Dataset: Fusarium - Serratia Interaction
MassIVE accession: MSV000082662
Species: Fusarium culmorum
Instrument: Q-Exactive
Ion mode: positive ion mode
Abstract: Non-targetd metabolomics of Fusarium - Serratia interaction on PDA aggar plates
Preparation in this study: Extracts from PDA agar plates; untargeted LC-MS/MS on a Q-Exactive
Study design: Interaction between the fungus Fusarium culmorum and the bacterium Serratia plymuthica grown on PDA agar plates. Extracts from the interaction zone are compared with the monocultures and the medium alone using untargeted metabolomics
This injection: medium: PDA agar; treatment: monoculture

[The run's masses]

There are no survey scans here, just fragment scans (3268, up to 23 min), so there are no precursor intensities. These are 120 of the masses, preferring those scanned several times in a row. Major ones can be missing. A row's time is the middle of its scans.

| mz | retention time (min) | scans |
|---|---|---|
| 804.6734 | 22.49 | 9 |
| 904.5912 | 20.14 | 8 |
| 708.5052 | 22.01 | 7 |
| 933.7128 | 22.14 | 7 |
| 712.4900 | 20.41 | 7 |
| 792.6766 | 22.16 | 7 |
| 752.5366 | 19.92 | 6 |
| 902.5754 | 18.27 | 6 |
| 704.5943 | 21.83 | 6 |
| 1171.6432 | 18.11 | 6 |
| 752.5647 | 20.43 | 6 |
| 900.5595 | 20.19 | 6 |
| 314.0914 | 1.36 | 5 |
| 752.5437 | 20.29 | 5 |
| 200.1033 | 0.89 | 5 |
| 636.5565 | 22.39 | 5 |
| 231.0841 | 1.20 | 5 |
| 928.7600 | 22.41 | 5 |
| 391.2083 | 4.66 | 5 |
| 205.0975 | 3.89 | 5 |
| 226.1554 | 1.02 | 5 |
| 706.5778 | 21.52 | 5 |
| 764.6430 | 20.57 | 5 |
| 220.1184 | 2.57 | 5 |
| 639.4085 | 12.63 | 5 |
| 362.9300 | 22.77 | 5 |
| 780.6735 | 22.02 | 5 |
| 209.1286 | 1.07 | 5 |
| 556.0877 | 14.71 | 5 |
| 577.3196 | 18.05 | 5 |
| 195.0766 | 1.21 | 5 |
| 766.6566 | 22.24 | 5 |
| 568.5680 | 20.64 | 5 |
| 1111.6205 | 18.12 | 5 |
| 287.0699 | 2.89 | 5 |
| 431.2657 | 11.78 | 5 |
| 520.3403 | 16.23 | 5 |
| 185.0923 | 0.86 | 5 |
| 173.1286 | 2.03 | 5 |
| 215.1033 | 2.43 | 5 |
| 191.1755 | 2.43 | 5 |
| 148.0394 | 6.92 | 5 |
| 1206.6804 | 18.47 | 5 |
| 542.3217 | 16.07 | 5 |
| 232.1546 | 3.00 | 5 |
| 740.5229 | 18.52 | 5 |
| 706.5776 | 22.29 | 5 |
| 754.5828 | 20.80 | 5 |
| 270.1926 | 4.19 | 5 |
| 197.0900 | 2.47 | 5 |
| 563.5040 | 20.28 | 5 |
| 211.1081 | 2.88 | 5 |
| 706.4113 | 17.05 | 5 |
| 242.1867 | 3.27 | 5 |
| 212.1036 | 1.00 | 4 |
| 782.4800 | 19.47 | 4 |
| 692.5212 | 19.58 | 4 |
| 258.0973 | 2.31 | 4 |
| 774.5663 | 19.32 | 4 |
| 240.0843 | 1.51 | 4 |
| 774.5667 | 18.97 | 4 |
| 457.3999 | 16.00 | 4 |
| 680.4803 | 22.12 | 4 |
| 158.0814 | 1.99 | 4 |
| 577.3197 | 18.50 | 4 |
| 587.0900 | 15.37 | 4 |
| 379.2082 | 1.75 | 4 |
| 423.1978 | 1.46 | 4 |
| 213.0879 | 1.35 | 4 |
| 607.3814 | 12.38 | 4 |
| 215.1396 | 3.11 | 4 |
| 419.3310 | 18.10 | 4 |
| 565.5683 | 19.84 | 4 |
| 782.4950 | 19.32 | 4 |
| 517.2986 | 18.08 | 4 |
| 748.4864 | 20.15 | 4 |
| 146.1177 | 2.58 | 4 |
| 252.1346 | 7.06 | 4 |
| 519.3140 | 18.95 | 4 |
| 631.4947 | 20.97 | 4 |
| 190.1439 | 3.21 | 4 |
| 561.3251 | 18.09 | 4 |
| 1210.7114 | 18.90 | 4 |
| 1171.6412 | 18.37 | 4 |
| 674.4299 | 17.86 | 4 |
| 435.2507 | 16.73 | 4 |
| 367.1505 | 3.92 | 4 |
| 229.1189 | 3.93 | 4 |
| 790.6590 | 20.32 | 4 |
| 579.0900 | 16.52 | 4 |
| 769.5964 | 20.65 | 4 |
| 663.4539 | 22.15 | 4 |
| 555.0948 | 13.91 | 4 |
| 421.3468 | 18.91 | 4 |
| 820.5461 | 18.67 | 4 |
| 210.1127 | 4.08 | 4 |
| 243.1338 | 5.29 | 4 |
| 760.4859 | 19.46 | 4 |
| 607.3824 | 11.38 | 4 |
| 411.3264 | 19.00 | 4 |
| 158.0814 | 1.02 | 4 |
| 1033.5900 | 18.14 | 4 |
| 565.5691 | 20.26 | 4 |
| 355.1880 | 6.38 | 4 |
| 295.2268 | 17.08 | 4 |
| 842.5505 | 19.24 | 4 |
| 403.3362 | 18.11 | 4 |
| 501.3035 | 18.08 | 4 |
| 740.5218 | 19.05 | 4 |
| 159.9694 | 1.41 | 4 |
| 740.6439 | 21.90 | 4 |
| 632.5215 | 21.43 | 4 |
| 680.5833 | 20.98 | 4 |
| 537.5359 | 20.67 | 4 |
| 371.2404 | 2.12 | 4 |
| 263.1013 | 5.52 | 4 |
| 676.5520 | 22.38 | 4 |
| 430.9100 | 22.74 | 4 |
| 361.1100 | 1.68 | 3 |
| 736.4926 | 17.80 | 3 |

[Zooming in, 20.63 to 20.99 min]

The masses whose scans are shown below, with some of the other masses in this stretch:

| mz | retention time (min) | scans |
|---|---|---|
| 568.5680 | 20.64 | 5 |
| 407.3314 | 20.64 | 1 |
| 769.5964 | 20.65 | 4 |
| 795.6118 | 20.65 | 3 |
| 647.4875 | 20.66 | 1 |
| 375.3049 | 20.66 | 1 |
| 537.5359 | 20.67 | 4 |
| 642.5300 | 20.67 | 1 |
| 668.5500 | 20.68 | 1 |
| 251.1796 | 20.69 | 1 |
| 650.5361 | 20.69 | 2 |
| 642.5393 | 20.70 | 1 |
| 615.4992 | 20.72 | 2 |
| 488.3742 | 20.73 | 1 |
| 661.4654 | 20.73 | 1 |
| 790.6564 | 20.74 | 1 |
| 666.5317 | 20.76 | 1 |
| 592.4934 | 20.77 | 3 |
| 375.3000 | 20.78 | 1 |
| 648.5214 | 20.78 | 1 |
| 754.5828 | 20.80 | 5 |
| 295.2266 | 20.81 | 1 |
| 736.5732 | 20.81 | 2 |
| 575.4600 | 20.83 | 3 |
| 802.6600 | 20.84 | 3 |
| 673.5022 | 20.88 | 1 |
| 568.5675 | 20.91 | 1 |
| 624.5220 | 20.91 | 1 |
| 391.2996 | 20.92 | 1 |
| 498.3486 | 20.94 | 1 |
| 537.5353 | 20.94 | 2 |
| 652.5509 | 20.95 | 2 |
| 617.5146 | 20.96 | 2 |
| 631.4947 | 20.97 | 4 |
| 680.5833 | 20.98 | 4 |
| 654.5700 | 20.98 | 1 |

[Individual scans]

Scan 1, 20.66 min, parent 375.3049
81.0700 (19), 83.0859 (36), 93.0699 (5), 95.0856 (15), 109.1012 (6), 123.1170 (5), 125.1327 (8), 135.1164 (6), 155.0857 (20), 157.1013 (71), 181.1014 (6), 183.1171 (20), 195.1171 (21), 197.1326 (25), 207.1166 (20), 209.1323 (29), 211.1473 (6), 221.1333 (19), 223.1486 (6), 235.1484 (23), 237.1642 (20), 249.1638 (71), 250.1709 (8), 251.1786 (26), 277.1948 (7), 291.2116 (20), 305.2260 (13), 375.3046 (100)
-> Ion formula C28H39+; adduct and structure open.
Peaks: 81.0700 = C6H9+ | 83.0859 = C6H11+ | 93.0699 = C7H9+ | 95.0856 = C7H11+ | 109.1012 = C8H13+ | 123.1170 = C9H15+ | 125.1327 = C9H17+ | 135.1164 = C10H15+ | 155.0857 = C12H11+ | 157.1013 = C12H13+ | 181.1014 = C14H13+ | 183.1171 = C14H15+ | 195.1171 = C15H15+ | 197.1326 = C15H17+ | 207.1166 = C16H15+ | 209.1323 = C16H17+ | 211.1473 = C16H19+ | 221.1333 = C17H17+ | 223.1486 = C17H19+ | 235.1484 = C18H19+ | 237.1642 = C18H21+ | 249.1638 = C19H21+ | 250.1709 = C19H22+• | 251.1786 = C19H23+ | 277.1948 = C21H25+ | 291.2116 = C22H27+ | 305.2260 = C23H29+ | 375.3046 = precursor

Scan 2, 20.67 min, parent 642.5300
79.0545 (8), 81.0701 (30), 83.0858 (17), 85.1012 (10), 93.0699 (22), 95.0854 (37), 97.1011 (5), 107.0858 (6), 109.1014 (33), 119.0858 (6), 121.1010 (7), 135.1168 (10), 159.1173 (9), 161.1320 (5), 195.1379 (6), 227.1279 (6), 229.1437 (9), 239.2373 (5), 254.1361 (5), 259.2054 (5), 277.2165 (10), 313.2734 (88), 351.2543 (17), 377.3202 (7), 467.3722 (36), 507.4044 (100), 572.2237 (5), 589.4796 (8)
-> Ion formula probably C37H72NO7+.
Peaks: 79.0545 = C6H7+ | 81.0701 = C6H9+ | 83.0858 = C6H11+ | 85.1012 = C6H13+ | 93.0699 = C7H9+ | 95.0854 = C7H11+ | 97.1011 = C7H13+ | 107.0858 = C8H11+ | 109.1014 = C8H13+ | 119.0858 = C9H11+ | 121.1010 = C9H13+ | 135.1168 = C10H15+ | 159.1173 = C12H15+ | 161.1320 = C12H17+ | 195.1379 = C12H19O2+ | 227.1279 = C12H19O4+ | 229.1437 = C12H21O4+ | 239.2373 = C16H31O+ | 259.2054 = C18H27O+ | 277.2165 = C18H29O2+ | 313.2734 = C19H37O3+ | 351.2543 = C21H35O4+ | 467.3722 = C28H51O5+

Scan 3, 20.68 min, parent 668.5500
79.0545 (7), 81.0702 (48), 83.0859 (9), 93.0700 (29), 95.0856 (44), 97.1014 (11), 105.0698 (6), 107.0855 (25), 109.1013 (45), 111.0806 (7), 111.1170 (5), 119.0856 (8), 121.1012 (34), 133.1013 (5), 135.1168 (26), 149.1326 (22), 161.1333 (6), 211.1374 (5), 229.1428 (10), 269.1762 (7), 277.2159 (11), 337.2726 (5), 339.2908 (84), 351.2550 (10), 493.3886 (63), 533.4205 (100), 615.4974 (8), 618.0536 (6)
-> Ion formula probably C39H74NO7+.
Peaks: 79.0545 = C6H7+ | 81.0702 = C6H9+ | 83.0859 = C6H11+ | 93.0700 = C7H9+ | 95.0856 = C7H11+ | 97.1014 = C7H13+ | 105.0698 = C8H9+ | 107.0855 = C8H11+ | 109.1013 = C8H13+ | 111.0806 = C7H11O+ | 111.1170 = C8H15+ | 119.0856 = C9H11+ | 121.1012 = C9H13+ | 133.1013 = C10H13+ | 135.1168 = C10H15+ | 149.1326 = C11H17+ | 161.1333 = C12H17+ | 229.1428 = C12H21O4+ | 269.1762 = C15H25O4+ | 277.2159 = C18H29O2+ | 337.2726 = C21H37O3+ | 339.2908 = C21H39O3+ | 351.2550 = C24H33NO+• | 493.3886 = C30H53O5+ | 615.4974 = C39H67O5+

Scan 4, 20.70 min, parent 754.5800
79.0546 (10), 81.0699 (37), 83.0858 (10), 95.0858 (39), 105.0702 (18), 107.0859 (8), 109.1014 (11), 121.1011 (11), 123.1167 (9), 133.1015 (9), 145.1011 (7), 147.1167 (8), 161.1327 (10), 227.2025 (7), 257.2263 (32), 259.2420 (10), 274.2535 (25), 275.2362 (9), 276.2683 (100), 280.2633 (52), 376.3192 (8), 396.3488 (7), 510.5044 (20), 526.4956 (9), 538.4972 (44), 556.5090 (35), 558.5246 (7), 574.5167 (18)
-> Ion C43H80NO9+, likely [M+H]+ of C43H79NO9; structure open.
Peaks: 79.0546 = C6H7+ | 81.0699 = C6H9+ | 83.0858 = C6H11+ | 95.0858 = C7H11+ | 105.0702 = C8H9+ | 107.0859 = C8H11+ | 109.1014 = C8H13+ | 121.1011 = C9H13+ | 123.1167 = C9H15+ | 133.1015 = C10H13+ | 145.1011 = C11H13+ | 147.1167 = C11H15+ | 161.1327 = C12H17+ | 257.2263 = C19H29+ | 259.2420 = C19H31+ | 274.2535 = C19H32N+ | 275.2362 = C19H31O+ | 276.2683 = C19H34N+ | 280.2633 = C18H34NO+ | 396.3488 = C24H46NO3+ | 510.5044 = C36H64N+ | 556.5090 = C37H66NO2+ | 558.5246 = C37H68NO2+

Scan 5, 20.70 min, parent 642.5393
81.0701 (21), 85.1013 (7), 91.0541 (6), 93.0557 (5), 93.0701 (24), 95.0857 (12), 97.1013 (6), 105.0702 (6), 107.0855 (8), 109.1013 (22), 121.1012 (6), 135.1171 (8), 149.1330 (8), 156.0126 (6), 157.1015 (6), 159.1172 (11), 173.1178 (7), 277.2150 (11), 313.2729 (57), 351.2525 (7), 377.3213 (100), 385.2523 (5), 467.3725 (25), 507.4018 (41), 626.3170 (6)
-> Small ions: 173.1178 C9H17O3+, 159.1172 C12H15+, 157.1015 C12H13+, 149.1330 C11H17+, 135.1171 C10H15+, 121.1012 C9H13+, 109.1013 C8H13+, 107.0855 C8H11+, 105.0702 C8H9+, 97.1013 C7H13+, 95.0857 C7H11+, 93.0701 C7H9+, 91.0541 C7H7+, 85.1013 C6H13+, 81.0701 C6H9+.

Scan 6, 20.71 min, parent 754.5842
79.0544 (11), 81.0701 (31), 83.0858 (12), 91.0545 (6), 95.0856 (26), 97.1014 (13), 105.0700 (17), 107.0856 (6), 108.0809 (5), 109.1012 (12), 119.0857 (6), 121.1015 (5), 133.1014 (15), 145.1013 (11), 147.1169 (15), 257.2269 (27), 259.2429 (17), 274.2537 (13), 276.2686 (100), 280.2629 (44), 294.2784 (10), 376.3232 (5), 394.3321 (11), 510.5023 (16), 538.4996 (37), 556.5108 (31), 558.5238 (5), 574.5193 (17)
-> Ion C43H80NO9+, likely [M+H]+ of C43H79NO9; structure open.
Peaks: 79.0544 = C6H7+ | 81.0701 = C6H9+ | 83.0858 = C6H11+ | 91.0545 = C7H7+ | 95.0856 = C7H11+ | 97.1014 = C7H13+ | 105.0700 = C8H9+ | 107.0856 = C8H11+ | 108.0809 = C7H10N+ | 109.1012 = C8H13+ | 119.0857 = C9H11+ | 121.1015 = C9H13+ | 133.1014 = C10H13+ | 145.1013 = C11H13+ | 147.1169 = C11H15+ | 257.2269 = C19H29+ | 259.2429 = C19H31+ | 274.2537 = C19H32N+ | 276.2686 = C19H34N+ | 280.2629 = C18H34NO+ | 294.2784 = C19H36NO+ | 394.3321 = C24H44NO3+ | 510.5023 = C36H64N+ | 556.5108 = C37H66NO2+ | 558.5238 = C37H68NO2+ | 574.5193 = C37H68NO3+

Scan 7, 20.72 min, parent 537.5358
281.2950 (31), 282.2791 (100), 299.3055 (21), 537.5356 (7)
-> [M+H]+ of C34H68N2O2; a weak lead is N-[2-(hexadecanoylamino)ethyl]hexadecanamide, CCCCCCCCCCCCCCCC(=O)NCCNC(=O)CCCCCCCCCCCCCCC or something close to it.
Peaks: 281.2950 = C18H37N2+ | 282.2791 = C18H36NO+ | 299.3055 = C18H39N2O+ | 537.5356 = precursor

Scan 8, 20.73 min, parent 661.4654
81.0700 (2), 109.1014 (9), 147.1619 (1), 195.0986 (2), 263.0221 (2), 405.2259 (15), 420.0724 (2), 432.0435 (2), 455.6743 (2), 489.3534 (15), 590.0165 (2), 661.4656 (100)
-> Ion formula probably C37H66NaO8+.
Peaks: 81.0700 = C6H9+ | 109.1014 = C8H13+ | 195.0986 = C9H16NaO3+ | 405.2259 = C21H34NaO6+ | 489.3534 = C28H50NaO5+ | 661.4656 = precursor

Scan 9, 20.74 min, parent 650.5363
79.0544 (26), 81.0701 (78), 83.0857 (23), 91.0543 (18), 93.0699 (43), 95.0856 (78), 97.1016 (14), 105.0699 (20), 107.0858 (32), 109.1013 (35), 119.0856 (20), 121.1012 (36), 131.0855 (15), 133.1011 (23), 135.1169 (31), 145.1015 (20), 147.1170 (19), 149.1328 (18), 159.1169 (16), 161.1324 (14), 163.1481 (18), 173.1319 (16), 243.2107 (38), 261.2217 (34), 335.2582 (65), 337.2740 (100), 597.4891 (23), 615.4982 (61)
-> Ion formula probably C39H72NO6+.
Peaks: 79.0544 = C6H7+ | 81.0701 = C6H9+ | 83.0857 = C6H11+ | 91.0543 = C7H7+ | 93.0699 = C7H9+ | 95.0856 = C7H11+ | 97.1016 = C7H13+ | 105.0699 = C8H9+ | 107.0858 = C8H11+ | 109.1013 = C8H13+ | 119.0856 = C9H11+ | 121.1012 = C9H13+ | 131.0855 = C10H11+ | 133.1011 = C10H13+ | 135.1169 = C10H15+ | 145.1015 = C11H13+ | 147.1170 = C11H15+ | 149.1328 = C11H17+ | 159.1169 = C12H15+ | 161.1324 = C12H17+ | 163.1481 = C12H19+ | 173.1319 = C13H17+ | 243.2107 = C18H27+ | 261.2217 = C18H29O+ | 335.2582 = C21H35O3+ | 337.2740 = C21H37O3+ | 597.4891 = C39H65O4+ | 615.4982 = C39H67O5+

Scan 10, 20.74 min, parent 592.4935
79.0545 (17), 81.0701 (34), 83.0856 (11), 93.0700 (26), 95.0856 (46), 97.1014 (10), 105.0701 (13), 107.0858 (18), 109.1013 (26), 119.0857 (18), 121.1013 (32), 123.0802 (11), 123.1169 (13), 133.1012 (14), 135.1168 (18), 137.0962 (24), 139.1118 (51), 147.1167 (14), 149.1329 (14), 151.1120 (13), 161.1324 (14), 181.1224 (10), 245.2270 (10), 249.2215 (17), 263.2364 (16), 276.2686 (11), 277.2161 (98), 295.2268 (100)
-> Ion C36H66NO5+, likely [M+NH4]+ of C36H62O5; structure open.
Peaks: 79.0545 = C6H7+ | 81.0701 = C6H9+ | 83.0856 = C6H11+ | 93.0700 = C7H9+ | 95.0856 = C7H11+ | 97.1014 = C7H13+ | 105.0701 = C8H9+ | 107.0858 = C8H11+ | 109.1013 = C8H13+ | 119.0857 = C9H11+ | 121.1013 = C9H13+ | 123.0802 = C8H11O+ | 123.1169 = C9H15+ | 133.1012 = C10H13+ | 135.1168 = C10H15+ | 137.0962 = C9H13O+ | 139.1118 = C9H15O+ | 147.1167 = C11H15+ | 149.1329 = C11H17+ | 151.1120 = C10H15O+ | 161.1324 = C12H17+ | 181.1224 = C11H17O2+ | 245.2270 = C18H29+ | 249.2215 = C17H29O+ | 263.2364 = C18H31O+ | 276.2686 = C19H34N+ | 277.2161 = C18H29O2+ | 295.2268 = C18H31O3+

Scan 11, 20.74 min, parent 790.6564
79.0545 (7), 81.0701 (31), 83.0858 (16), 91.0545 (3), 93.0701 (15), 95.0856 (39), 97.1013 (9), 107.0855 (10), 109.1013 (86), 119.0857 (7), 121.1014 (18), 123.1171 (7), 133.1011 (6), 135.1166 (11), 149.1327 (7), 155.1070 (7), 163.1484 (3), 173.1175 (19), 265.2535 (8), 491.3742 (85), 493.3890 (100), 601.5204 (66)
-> Ion C48H88NO7+, likely [M+NH4]+ of C48H84O7; structure open.
Peaks: 79.0545 = C6H7+ | 81.0701 = C6H9+ | 83.0858 = C6H11+ | 93.0701 = C7H9+ | 95.0856 = C7H11+ | 97.1013 = C7H13+ | 107.0855 = C8H11+ | 109.1013 = C8H13+ | 119.0857 = C9H11+ | 121.1014 = C9H13+ | 123.1171 = C9H15+ | 133.1011 = C10H13+ | 135.1166 = C10H15+ | 149.1327 = C11H17+ | 155.1070 = C9H15O2+ | 173.1175 = C9H17O3+ | 265.2535 = C18H33O+ | 491.3742 = C30H51O5+ | 493.3890 = C30H53O5+ | 601.5204 = C39H69O4+

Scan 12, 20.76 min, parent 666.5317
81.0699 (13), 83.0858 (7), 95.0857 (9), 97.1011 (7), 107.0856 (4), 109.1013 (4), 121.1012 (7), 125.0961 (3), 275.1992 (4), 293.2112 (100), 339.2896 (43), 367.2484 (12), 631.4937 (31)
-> Ion C39H72NO7+, likely [M+NH4]+ of C39H68O7; structure open.
Peaks: 81.0699 = C6H9+ | 83.0858 = C6H11+ | 95.0857 = C7H11+ | 97.1011 = C7H13+ | 109.1013 = C8H13+ | 121.1012 = C9H13+ | 293.2112 = C18H29O3+ | 339.2896 = C21H39O3+ | 367.2484 = C21H35O5+ | 631.4937 = C39H67O6+

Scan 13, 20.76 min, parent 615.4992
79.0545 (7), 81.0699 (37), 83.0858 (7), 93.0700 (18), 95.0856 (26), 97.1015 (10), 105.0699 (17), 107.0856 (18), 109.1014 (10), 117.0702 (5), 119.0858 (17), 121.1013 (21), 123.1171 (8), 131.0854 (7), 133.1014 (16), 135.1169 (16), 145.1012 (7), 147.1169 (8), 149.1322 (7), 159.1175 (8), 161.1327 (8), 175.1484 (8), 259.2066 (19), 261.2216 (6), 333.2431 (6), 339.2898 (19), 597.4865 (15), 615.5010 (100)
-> Ion formula C39H67O5+; adduct and structure open.
Peaks: 79.0545 = C6H7+ | 81.0699 = C6H9+ | 83.0858 = C6H11+ | 93.0700 = C7H9+ | 95.0856 = C7H11+ | 97.1015 = C7H13+ | 105.0699 = C8H9+ | 107.0856 = C8H11+ | 109.1014 = C8H13+ | 117.0702 = C9H9+ | 119.0858 = C9H11+ | 121.1013 = C9H13+ | 123.1171 = C9H15+ | 131.0854 = C10H11+ | 133.1014 = C10H13+ | 135.1169 = C10H15+ | 145.1012 = C11H13+ | 147.1169 = C11H15+ | 149.1322 = C11H17+ | 159.1175 = C12H15+ | 161.1327 = C12H17+ | 175.1484 = C13H19+ | 259.2066 = C18H27O+ | 261.2216 = C18H29O+ | 333.2431 = C21H33O3+ | 339.2898 = C21H39O3+ | 597.4865 = C39H65O4+ | 615.5010 = precursor

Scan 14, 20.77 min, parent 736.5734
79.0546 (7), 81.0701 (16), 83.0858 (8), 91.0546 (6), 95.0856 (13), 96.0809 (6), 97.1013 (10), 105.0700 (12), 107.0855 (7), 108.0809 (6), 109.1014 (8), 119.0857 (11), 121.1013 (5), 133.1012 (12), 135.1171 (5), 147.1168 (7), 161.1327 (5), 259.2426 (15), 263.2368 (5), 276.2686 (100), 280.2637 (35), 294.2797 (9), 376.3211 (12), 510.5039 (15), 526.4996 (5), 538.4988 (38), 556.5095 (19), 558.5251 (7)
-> Appears at about the same time as scan 4, and the two masses fit one molecule, C43H79NO9, as [M+H]+ there and [M+H-H2O]+ here. That would make the ion C43H78NO8+.
Peaks: 79.0546 = C6H7+ | 81.0701 = C6H9+ | 83.0858 = C6H11+ | 91.0546 = C7H7+ | 95.0856 = C7H11+ | 96.0809 = C6H10N+ | 97.1013 = C7H13+ | 105.0700 = C8H9+ | 107.0855 = C8H11+ | 108.0809 = C7H10N+ | 109.1014 = C8H13+ | 119.0857 = C9H11+ | 121.1013 = C9H13+ | 133.1012 = C10H13+ | 135.1171 = C10H15+ | 147.1168 = C11H15+ | 161.1327 = C12H17+ | 259.2426 = C19H31+ | 263.2368 = C18H31O+ | 276.2686 = C19H34N+ | 280.2637 = C18H34NO+ | 294.2797 = C19H36NO+ | 376.3211 = C24H42NO2+ | 510.5039 = C36H64N+ | 526.4996 = C36H64NO+ | 538.4988 = C37H64NO+ | 556.5095 = C37H66NO2+ | 558.5251 = C37H68NO2+

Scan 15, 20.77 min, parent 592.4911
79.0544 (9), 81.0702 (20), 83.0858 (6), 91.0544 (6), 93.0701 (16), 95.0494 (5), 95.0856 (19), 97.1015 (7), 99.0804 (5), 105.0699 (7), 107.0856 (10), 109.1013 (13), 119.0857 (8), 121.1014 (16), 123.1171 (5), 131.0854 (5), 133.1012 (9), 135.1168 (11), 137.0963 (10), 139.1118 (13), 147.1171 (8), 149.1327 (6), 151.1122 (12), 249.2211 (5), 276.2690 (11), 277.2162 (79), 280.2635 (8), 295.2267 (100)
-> Ion C36H66NO5+, likely [M+NH4]+ of C36H62O5; structure open.
Peaks: 79.0544 = C6H7+ | 81.0702 = C6H9+ | 83.0858 = C6H11+ | 91.0544 = C7H7+ | 93.0701 = C7H9+ | 95.0494 = C6H7O+ | 95.0856 = C7H11+ | 97.1015 = C7H13+ | 99.0804 = C6H11O+ | 105.0699 = C8H9+ | 107.0856 = C8H11+ | 109.1013 = C8H13+ | 119.0857 = C9H11+ | 121.1014 = C9H13+ | 123.1171 = C9H15+ | 131.0854 = C10H11+ | 133.1012 = C10H13+ | 135.1168 = C10H15+ | 137.0963 = C9H13O+ | 139.1118 = C9H15O+ | 147.1171 = C11H15+ | 149.1327 = C11H17+ | 151.1122 = C10H15O+ | 249.2211 = C17H29O+ | 276.2690 = C19H34N+ | 277.2162 = C18H29O2+ | 280.2635 = C18H34NO+ | 295.2267 = C18H31O3+

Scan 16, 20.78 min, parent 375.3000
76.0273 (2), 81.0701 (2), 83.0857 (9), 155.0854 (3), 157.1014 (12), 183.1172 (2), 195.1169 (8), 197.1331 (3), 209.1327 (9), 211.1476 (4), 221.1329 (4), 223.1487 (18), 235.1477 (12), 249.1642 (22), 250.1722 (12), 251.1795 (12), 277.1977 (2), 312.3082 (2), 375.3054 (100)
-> Formula candidates: C23H39N2O2+, score 0.10. Small ions: 157.1014 C12H13+, 155.0854 C12H11+, 83.0857 C6H11+, 81.0701 C6H9+.

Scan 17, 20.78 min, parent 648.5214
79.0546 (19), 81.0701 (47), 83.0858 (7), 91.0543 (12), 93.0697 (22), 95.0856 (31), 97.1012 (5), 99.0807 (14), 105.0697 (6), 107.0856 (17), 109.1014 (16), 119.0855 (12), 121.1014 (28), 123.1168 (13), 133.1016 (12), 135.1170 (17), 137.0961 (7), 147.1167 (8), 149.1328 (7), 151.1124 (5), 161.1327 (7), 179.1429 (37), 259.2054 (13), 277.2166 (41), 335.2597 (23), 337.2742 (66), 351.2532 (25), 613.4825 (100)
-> Ion formula probably C39H70NO6+.
Peaks: 79.0546 = C6H7+ | 81.0701 = C6H9+ | 83.0858 = C6H11+ | 91.0543 = C7H7+ | 93.0697 = C7H9+ | 95.0856 = C7H11+ | 97.1012 = C7H13+ | 99.0807 = C6H11O+ | 105.0697 = C8H9+ | 107.0856 = C8H11+ | 109.1014 = C8H13+ | 119.0855 = C9H11+ | 121.1014 = C9H13+ | 123.1168 = C9H15+ | 133.1016 = C10H13+ | 135.1170 = C10H15+ | 137.0961 = C9H13O+ | 147.1167 = C11H15+ | 149.1328 = C11H17+ | 151.1124 = C10H15O+ | 161.1327 = C12H17+ | 179.1429 = C12H19O+ | 259.2054 = C18H27O+ | 277.2166 = C18H29O2+ | 335.2597 = C21H35O3+ | 337.2742 = C21H37O3+ | 351.2532 = C21H35O4+ | 613.4825 = C39H65O5+

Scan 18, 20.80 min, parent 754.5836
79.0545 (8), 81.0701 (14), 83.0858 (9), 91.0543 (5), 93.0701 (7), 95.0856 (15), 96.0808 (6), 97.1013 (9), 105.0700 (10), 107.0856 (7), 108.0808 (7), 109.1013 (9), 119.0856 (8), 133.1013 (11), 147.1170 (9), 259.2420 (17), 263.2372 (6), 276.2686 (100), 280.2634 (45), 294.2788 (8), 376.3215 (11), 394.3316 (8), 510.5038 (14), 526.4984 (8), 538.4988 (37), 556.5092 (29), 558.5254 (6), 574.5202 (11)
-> Ion C43H80NO9+, likely [M+H]+ of C43H79NO9; structure open.
Peaks: 79.0545 = C6H7+ | 81.0701 = C6H9+ | 83.0858 = C6H11+ | 91.0543 = C7H7+ | 93.0701 = C7H9+ | 95.0856 = C7H11+ | 96.0808 = C6H10N+ | 97.1013 = C7H13+ | 105.0700 = C8H9+ | 107.0856 = C8H11+ | 108.0808 = C7H10N+ | 109.1013 = C8H13+ | 119.0856 = C9H11+ | 133.1013 = C10H13+ | 147.1170 = C11H15+ | 259.2420 = C19H31+ | 263.2372 = C18H31O+ | 276.2686 = C19H34N+ | 280.2634 = C18H34NO+ | 294.2788 = C19H36NO+ | 376.3215 = C24H42NO2+ | 394.3316 = C24H44NO3+ | 510.5038 = C36H64N+ | 526.4984 = C36H64NO+ | 556.5092 = C37H66NO2+ | 558.5254 = C37H68NO2+ | 574.5202 = C37H68NO3+

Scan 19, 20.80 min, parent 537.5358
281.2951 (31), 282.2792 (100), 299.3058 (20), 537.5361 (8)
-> [M+H]+ of C34H68N2O2; a weak lead is N-[2-(hexadecanoylamino)ethyl]hexadecanamide, CCCCCCCCCCCCCCCC(=O)NCCNC(=O)CCCCCCCCCCCCCCC or something close to it.
Peaks: 281.2951 = C18H37N2+ | 282.2792 = C18H36NO+ | 299.3058 = C18H39N2O+ | 537.5361 = precursor

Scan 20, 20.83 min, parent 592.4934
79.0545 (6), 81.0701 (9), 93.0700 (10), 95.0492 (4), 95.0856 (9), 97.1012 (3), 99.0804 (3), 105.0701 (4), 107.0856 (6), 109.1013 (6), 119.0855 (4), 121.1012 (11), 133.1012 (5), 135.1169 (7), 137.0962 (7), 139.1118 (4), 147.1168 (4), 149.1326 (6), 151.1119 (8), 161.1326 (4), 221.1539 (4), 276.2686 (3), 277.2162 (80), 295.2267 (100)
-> Ion C36H66NO5+, likely [M+NH4]+ of C36H62O5; structure open.
Peaks: 79.0545 = C6H7+ | 81.0701 = C6H9+ | 93.0700 = C7H9+ | 95.0856 = C7H11+ | 107.0856 = C8H11+ | 109.1013 = C8H13+ | 119.0855 = C9H11+ | 121.1012 = C9H13+ | 133.1012 = C10H13+ | 135.1169 = C10H15+ | 137.0962 = C9H13O+ | 139.1118 = C9H15O+ | 149.1326 = C11H17+ | 151.1119 = C10H15O+ | 221.1539 = C14H21O2+ | 277.2162 = C18H29O2+ | 295.2267 = C18H31O3+

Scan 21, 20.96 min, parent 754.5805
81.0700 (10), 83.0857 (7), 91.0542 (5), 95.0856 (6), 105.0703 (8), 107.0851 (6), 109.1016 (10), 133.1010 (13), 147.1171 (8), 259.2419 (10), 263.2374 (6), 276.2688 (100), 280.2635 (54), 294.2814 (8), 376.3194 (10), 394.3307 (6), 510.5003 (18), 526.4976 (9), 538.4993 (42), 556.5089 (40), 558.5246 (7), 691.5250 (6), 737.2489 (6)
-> Ion C43H80NO9+, likely [M+H]+ of C43H79NO9; structure open.
Peaks: 81.0700 = C6H9+ | 83.0857 = C6H11+ | 91.0542 = C7H7+ | 95.0856 = C7H11+ | 105.0703 = C8H9+ | 107.0851 = C8H11+ | 109.1016 = C8H13+ | 133.1010 = C10H13+ | 147.1171 = C11H15+ | 259.2419 = C19H31+ | 263.2374 = C18H31O+ | 276.2688 = C19H34N+ | 280.2635 = C18H34NO+ | 376.3194 = C24H42NO2+ | 394.3307 = C24H44NO3+ | 526.4976 = C36H64NO+ | 556.5089 = C37H66NO2+ | 558.5246 = C37H68NO2+

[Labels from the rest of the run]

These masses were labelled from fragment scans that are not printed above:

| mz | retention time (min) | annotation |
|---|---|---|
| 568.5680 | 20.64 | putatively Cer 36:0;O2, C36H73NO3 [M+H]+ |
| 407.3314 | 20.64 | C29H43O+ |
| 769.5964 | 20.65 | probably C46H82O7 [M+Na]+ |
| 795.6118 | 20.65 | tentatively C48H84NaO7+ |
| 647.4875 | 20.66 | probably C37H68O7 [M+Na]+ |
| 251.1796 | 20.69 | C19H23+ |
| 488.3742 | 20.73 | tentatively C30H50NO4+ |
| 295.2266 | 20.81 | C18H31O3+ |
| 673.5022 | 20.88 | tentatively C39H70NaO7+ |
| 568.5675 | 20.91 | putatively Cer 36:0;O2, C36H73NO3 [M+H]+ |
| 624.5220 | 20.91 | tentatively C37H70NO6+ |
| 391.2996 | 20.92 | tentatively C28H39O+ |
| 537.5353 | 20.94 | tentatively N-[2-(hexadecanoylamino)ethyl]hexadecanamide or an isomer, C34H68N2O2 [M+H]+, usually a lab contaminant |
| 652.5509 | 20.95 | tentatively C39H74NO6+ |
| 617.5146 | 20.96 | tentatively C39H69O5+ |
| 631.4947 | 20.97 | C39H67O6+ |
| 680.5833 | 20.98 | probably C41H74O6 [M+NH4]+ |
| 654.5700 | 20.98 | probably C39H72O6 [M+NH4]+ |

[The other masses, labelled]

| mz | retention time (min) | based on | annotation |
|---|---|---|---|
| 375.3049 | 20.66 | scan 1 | C28H39+ |
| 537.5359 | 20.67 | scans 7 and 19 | tentatively N-[2-(hexadecanoylamino)ethyl]hexadecanamide or an isomer, C34H68N2O2 [M+H]+, usually a lab contaminant |
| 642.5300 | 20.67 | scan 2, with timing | probably [M+NH4]+ of the molecule that gives 647.4875 (C37H68O7) |
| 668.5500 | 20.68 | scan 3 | tentatively C39H74NO7+ |
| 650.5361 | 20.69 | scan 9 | tentatively C39H72NO6+ |
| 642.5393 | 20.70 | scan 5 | no label |
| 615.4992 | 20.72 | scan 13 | C39H67O5+ |
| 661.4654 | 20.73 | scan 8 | tentatively C37H66NaO8+ |
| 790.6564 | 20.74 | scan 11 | probably C48H84O7 [M+NH4]+ |
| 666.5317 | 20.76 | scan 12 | probably C39H68O7 [M+NH4]+ |
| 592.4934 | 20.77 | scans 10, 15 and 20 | probably C36H62O5 [M+NH4]+ |
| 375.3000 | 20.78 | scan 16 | no label |
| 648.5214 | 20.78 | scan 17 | tentatively C39H70NO6+ |
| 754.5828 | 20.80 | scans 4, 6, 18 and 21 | probably C43H79NO9 [M+H]+ |
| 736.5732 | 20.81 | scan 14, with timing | probably [M+H-H2O]+ of the molecule that gives 754.5828 (C43H79NO9) |
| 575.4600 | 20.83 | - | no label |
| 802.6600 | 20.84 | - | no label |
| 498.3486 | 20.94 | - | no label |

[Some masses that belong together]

- At 20.66 min, 2 masses probably come from one molecule, C37H68O7: 647.4875 [M+Na]+ and 642.5300 [M+NH4]+.
- At 20.80 min, 2 masses probably come from one molecule, C43H79NO9: 754.5828 [M+H]+ and 736.5732 [M+H-H2O]+.